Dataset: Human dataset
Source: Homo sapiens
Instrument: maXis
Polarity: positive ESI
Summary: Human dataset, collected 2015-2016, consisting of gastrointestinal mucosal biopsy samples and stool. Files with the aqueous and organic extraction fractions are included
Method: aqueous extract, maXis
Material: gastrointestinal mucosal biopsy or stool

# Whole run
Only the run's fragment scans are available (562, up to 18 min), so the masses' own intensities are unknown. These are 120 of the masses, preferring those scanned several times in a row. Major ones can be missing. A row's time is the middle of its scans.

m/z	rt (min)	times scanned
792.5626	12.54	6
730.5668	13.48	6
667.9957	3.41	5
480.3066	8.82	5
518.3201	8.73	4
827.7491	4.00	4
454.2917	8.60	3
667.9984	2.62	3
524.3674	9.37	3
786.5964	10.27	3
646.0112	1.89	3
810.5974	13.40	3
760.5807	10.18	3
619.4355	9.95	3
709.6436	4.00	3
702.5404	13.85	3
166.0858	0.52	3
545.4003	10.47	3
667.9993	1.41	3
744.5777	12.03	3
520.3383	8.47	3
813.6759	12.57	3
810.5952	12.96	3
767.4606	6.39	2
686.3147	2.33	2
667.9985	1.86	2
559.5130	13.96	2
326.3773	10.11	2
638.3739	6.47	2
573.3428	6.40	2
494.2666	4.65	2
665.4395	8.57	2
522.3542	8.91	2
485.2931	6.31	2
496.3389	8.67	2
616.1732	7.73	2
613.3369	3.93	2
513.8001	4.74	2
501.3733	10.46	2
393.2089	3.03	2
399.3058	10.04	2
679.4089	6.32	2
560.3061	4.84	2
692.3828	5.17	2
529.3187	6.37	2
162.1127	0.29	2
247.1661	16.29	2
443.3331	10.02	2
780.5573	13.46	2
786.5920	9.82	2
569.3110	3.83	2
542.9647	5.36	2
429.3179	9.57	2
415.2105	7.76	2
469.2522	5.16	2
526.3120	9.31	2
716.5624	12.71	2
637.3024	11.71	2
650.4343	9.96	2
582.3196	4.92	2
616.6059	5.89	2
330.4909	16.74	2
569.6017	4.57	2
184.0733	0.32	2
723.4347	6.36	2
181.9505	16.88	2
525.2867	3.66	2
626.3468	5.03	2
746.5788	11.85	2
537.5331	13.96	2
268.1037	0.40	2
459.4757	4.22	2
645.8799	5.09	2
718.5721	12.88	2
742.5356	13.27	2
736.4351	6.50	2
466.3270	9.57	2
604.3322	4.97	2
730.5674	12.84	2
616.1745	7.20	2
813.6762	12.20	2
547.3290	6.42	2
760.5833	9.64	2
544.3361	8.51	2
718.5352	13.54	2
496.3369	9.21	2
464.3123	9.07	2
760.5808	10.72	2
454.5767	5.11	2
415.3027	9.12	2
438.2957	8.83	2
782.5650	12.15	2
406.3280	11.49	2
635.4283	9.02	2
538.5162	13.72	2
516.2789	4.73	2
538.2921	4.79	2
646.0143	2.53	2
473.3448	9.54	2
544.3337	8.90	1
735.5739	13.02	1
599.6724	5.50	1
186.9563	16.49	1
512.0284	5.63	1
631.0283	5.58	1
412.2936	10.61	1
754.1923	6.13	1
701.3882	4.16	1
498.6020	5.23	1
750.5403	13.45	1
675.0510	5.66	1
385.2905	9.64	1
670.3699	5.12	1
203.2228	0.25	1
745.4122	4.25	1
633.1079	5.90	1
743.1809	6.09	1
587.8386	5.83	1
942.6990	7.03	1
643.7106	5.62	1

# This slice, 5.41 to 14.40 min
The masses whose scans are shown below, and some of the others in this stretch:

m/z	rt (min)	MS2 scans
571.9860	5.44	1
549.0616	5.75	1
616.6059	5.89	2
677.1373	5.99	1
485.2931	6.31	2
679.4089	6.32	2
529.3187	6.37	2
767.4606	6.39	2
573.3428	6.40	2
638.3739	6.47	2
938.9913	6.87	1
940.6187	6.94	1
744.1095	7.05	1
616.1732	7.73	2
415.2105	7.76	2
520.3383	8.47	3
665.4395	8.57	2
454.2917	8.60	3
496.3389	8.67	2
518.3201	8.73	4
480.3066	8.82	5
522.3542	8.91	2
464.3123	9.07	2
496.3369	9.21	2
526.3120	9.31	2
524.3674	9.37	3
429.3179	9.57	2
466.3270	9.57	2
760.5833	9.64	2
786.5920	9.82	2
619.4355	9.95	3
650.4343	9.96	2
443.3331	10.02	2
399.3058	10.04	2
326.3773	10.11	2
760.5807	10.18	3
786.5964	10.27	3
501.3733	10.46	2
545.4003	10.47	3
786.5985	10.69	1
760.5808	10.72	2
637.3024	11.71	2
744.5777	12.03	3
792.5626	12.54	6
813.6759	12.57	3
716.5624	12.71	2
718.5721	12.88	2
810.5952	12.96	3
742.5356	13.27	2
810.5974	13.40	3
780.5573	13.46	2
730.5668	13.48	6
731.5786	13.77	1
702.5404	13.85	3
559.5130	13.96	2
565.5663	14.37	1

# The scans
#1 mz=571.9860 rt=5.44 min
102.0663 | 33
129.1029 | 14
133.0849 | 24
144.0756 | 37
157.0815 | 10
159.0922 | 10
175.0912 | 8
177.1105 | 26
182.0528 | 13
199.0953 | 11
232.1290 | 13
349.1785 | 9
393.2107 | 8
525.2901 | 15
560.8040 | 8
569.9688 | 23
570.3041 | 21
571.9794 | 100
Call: Low-mass fragments fit 144.0756 C5H10N3O2+, 129.1029 C6H13N2O+.

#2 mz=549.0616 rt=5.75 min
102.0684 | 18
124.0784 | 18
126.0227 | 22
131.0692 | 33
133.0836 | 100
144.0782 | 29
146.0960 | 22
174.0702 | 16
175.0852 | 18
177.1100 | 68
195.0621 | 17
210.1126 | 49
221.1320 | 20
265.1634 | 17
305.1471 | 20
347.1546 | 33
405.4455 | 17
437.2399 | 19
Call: Low-mass fragments fit 146.0960 C10H12N+. Tentative formulas, best first: C14H23N4O15P2+, score 0.12.

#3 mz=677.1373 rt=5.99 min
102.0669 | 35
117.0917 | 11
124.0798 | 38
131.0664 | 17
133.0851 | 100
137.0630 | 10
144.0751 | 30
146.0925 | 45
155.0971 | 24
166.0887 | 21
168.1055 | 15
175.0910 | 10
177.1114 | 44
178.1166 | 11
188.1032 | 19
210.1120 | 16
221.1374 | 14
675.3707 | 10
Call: Low-mass fragments fit 144.0751 C5H10N3O2+, 117.0917 C6H13O2+.

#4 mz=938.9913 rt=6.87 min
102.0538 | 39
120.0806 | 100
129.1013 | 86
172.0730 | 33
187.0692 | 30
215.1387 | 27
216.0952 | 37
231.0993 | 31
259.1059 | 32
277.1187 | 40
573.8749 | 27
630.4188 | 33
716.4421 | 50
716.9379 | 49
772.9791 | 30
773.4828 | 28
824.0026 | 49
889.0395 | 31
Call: Low-mass fragments fit 120.0806 C8H10N+, 102.0538 C4H8NO2+. Often a marker: 120.0806 (phenylalanine immonium); isomers are possible.

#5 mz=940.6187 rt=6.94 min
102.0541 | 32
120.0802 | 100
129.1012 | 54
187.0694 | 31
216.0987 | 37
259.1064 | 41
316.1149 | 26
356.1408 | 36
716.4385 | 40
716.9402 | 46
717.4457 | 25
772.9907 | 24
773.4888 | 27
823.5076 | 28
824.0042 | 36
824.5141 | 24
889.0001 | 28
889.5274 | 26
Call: Low-mass fragments fit 120.0802 C8H10N+, 102.0541 C4H8NO2+. Often a marker: 120.0802 (phenylalanine immonium); isomers are possible.

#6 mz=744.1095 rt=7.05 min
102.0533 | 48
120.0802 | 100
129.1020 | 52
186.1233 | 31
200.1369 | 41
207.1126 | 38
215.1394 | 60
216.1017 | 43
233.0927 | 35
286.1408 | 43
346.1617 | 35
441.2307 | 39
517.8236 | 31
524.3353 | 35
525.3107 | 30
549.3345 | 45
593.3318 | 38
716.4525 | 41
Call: Low-mass fragments fit 120.0802 C8H10N+, 102.0533 C4H8NO2+. Often a marker: 120.0802 (phenylalanine immonium); isomers are possible.

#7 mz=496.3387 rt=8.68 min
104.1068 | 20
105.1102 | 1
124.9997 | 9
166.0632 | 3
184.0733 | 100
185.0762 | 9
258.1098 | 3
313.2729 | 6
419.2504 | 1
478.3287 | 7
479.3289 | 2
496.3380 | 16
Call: LPC 16:0, C24H50NO7P, [M+H]+; lysophosphatidylcholine by its class-specific fragments. The spectrum gives chain length, not branching or attachment site.
Assigned peaks:
  104.1068: C5H14NO+
  124.9997: C2H6O4P+
  184.0733: C5H15NO4P+
  313.2729: C19H37O3+
  478.3287: C24H49NO6P+ loss of H2O
  496.3380: precursor

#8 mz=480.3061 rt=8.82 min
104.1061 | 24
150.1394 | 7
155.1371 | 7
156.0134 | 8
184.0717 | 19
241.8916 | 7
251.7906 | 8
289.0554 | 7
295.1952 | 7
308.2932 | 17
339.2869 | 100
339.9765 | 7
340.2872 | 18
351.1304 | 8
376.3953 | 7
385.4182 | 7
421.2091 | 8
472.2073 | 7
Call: The ion is C23H47NO7P+. Class: Glycerophospholipids.
Assigned peaks:
  104.1061: C5H14NO+
  184.0717: C5H15NO4P+
  308.2932: C20H38NO+
  339.2869: C21H39O3+

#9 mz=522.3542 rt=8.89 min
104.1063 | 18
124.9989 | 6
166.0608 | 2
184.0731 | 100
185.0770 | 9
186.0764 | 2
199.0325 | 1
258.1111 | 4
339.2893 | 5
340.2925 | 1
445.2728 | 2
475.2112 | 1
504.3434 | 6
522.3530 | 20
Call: Lipid: LPC 18:1 (C26H52NO7P, [M+H]+).
Assigned peaks:
  104.1063: C5H14NO+
  124.9989: C2H6O4P+
  184.0731: C5H15NO4P+
  339.2893: C21H39O3+
  504.3434: C26H51NO6P+ loss of H2O
  522.3530: precursor

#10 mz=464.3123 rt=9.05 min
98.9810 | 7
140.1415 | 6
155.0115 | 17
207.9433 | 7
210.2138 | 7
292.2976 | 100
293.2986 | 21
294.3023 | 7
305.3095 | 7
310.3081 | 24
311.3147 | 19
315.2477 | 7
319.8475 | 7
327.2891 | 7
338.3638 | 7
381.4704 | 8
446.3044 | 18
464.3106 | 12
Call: The ion is C23H47NO6P+. Class: Glycerophospholipids.
Assigned peaks:
  292.2976: C20H38N+
  310.3081: C20H40NO+
  327.2891: C20H39O3+
  446.3044: C23H45NO5P+ loss of H2O
  464.3106: precursor

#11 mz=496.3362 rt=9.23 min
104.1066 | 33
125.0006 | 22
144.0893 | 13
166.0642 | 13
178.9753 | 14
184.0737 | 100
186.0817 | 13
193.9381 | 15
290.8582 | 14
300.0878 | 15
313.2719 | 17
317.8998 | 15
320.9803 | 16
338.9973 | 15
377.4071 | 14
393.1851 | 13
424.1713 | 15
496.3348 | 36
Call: LPC 16:0, C24H50NO7P, [M+H]+; lysophosphatidylcholine by its class-specific fragments.
Assigned peaks:
  104.1066: C5H14NO+
  125.0006: C2H6O4P+
  166.0642: C12H8N+
  313.2719: C19H37O3+
  496.3348: precursor

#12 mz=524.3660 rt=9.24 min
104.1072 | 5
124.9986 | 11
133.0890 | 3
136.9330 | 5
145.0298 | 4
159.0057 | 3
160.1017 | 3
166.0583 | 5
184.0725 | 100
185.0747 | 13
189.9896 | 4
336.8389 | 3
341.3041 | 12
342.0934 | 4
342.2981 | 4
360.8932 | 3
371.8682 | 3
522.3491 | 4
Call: The ion is C26H55NO7P+. Class: Glycerophospholipids.
Assigned peaks:
  104.1072: C5H14NO+
  124.9986: C2H6O4P+
  184.0725: C5H15NO4P+
  341.3041: C21H41O3+

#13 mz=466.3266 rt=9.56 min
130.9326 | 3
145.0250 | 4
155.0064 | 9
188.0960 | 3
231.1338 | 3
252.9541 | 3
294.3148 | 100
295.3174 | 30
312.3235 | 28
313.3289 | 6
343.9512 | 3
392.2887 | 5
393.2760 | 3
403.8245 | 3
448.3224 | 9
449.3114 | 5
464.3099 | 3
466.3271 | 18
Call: Likely formula C23H48NO6P ([M+H]+, ion C23H49NO6P+).
Structure candidates for C23H48NO6P [M+H]+, most likely first:
  CCCCCCCCC=CCCCCCCCCNCCOP(=O)(O)OCC(O)CO (in silico): 9%
  something else: 91%
Assigned peaks:
  145.0250: C2H10O5P+
  294.3148: C20H40N+
  312.3235: C20H42NO+
  392.2887: C20H43NO4P+ loss of C3H6O2
  466.3271: precursor

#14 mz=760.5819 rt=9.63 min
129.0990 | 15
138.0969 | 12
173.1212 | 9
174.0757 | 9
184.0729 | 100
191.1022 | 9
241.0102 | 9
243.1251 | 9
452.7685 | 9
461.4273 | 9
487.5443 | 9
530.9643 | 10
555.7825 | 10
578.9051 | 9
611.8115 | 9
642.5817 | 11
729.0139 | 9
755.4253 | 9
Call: Level 3: PC 34:1 | C42H82NO8P | [M+H]+.
Assigned peaks:
  174.0757: C7H12NO4+
  184.0729: C5H15NO4P+
  241.0102: C6H10O8P+

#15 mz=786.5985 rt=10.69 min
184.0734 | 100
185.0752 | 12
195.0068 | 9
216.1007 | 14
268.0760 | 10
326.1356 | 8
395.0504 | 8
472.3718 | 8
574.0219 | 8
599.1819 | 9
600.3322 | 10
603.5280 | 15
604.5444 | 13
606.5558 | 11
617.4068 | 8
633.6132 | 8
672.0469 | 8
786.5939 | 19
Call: Level 3: PC 36:2 | C44H84NO8P | [M+H]+.
Assigned peaks:
  184.0734: C5H15NO4P+
  786.5939: precursor

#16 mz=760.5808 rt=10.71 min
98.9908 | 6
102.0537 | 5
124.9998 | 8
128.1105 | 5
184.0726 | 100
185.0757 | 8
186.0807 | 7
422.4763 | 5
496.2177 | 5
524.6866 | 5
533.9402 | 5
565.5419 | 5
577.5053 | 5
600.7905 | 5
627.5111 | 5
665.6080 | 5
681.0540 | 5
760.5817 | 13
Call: phosphatidylcholine; PC 34:1; C42H82NO8P; [M+H]+.
Assigned peaks:
  102.0537: C4H8NO2+
  124.9998: C2H6O4P+
  184.0726: C5H15NO4P+
  627.5111: C37H72O5P+
  665.6080: C42H81O5+ loss of H2NO3P
  760.5817: precursor

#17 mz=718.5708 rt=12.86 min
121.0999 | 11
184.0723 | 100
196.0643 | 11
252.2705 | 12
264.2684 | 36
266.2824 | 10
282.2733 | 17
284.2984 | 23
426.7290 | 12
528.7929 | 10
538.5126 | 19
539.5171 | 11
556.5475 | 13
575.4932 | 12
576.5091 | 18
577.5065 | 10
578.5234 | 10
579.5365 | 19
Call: ether phosphatidylcholine; PC O-32:1; C40H80NO7P; [M+H]+. Only the total of carbons and double bonds is known.
Assigned peaks:
  121.0999: C9H13+
  184.0723: C5H15NO4P+
  264.2684: C18H34N+
  266.2824: C18H36N+
  539.5171: C38H67O+
  556.5475: C38H70NO+
  576.5091: C33H71NO4P+
  578.5234: C33H73NO4P+
  579.5365: C37H71O4+

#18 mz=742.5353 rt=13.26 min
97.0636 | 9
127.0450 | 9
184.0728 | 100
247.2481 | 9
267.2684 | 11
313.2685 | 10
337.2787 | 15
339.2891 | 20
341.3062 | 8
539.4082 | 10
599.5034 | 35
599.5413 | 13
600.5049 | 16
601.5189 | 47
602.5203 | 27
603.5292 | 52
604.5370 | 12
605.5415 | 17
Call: The ion is C41H77NO8P+. Class: Glycerophospholipids.
Assigned peaks:
  97.0636: C6H9O+
  184.0728: C5H15NO4P+
  267.2684: C18H35O+
  339.2891: C21H39O3+
  599.5034: C39H67O4+
  599.5413: C40H71O3+
  601.5189: C39H69O4+
  602.5203: C35H73NO4P+

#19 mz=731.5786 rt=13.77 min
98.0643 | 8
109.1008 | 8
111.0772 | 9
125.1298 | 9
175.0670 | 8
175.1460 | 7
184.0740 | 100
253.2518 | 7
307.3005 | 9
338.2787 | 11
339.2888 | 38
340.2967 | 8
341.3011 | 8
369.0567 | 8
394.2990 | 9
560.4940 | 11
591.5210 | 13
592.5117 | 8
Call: Low-mass fragments fit 109.1008 C8H13+.

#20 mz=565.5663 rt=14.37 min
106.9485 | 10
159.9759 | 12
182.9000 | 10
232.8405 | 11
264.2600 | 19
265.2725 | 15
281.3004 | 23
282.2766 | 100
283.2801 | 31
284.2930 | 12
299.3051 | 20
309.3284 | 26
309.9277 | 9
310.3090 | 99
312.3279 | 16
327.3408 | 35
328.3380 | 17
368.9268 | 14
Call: Ion formula probably C36H73N2O2+.
Structure candidates for C36H72N2O2 [M+H]+, most likely first:
  N-[2-(hexadecanoylamino)ethyl]octadecanamide, CCCCCCCCCCCCCCCCCC(=O)NCCNC(=O)CCCCCCCCCCCCCCC: 36%
  N-[4-(hexadecanoylamino)butyl]hexadecanamide, CCCCCCCCCCCCCCCC(=O)NCCCCNC(=O)CCCCCCCCCCCCCCC: 7%
  something else: 57%
Assigned peaks:
  282.2766: C18H36NO+
  284.2930: C18H38NO+
  299.3051: C18H39N2O+
  310.3090: C20H40NO+
  312.3279: C20H42NO+

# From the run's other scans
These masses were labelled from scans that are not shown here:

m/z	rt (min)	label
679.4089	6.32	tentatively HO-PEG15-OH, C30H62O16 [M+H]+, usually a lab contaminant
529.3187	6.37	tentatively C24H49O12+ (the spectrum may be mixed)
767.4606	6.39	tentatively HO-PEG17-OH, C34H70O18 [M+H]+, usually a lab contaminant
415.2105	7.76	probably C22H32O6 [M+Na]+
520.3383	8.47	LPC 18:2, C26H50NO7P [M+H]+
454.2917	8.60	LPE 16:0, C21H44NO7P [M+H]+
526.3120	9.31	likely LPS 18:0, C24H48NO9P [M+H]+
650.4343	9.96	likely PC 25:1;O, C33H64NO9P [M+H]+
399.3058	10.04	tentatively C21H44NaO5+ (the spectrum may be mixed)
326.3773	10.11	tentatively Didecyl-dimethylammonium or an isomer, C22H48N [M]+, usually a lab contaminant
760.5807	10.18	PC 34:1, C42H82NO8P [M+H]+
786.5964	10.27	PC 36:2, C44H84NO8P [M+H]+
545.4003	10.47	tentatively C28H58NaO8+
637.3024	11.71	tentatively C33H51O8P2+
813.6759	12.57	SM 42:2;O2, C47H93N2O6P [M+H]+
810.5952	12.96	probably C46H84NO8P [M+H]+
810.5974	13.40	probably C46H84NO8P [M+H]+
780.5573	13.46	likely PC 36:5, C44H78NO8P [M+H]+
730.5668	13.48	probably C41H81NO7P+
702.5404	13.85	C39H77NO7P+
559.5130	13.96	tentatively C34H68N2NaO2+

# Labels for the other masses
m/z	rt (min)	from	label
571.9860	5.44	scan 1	not assigned
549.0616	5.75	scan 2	not assigned
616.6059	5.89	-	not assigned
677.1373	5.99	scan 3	not assigned
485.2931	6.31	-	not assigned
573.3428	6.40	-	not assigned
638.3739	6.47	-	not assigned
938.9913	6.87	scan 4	not assigned
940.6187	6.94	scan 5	not assigned
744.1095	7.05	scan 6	not assigned
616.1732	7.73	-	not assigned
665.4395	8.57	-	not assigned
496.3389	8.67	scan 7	LPC 16:0, C24H50NO7P [M+H]+
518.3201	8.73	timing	probably [M+Na]+ of the molecule that gives 496.3389 (LPC 16:0)
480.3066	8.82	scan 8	C23H47NO7P+
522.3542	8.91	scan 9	LPC 18:1, C26H52NO7P [M+H]+
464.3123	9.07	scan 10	C23H47NO6P+
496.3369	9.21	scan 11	LPC 16:0, C24H50NO7P [M+H]+
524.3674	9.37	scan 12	C26H55NO7P+
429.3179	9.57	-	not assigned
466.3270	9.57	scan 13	probably C23H48NO6P [M+H]+
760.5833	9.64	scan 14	PC 34:1, C42H82NO8P [M+H]+
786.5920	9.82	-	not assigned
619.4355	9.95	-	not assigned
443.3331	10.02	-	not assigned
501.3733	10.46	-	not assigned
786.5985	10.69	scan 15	PC 36:2, C44H84NO8P [M+H]+
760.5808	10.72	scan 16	PC 34:1, C42H82NO8P [M+H]+
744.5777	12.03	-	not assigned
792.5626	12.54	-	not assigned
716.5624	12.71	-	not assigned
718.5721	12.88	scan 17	PC O-32:1, C40H80NO7P [M+H]+
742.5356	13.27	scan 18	C41H77NO8P+
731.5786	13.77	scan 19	not assigned
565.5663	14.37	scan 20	tentatively C36H73N2O2+

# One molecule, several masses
- At 8.67 min, 2 masses probably come from one molecule, LPC 16:0 (C24H50NO7P): 496.3389 [M+H]+ and 518.3201 [M+Na]+.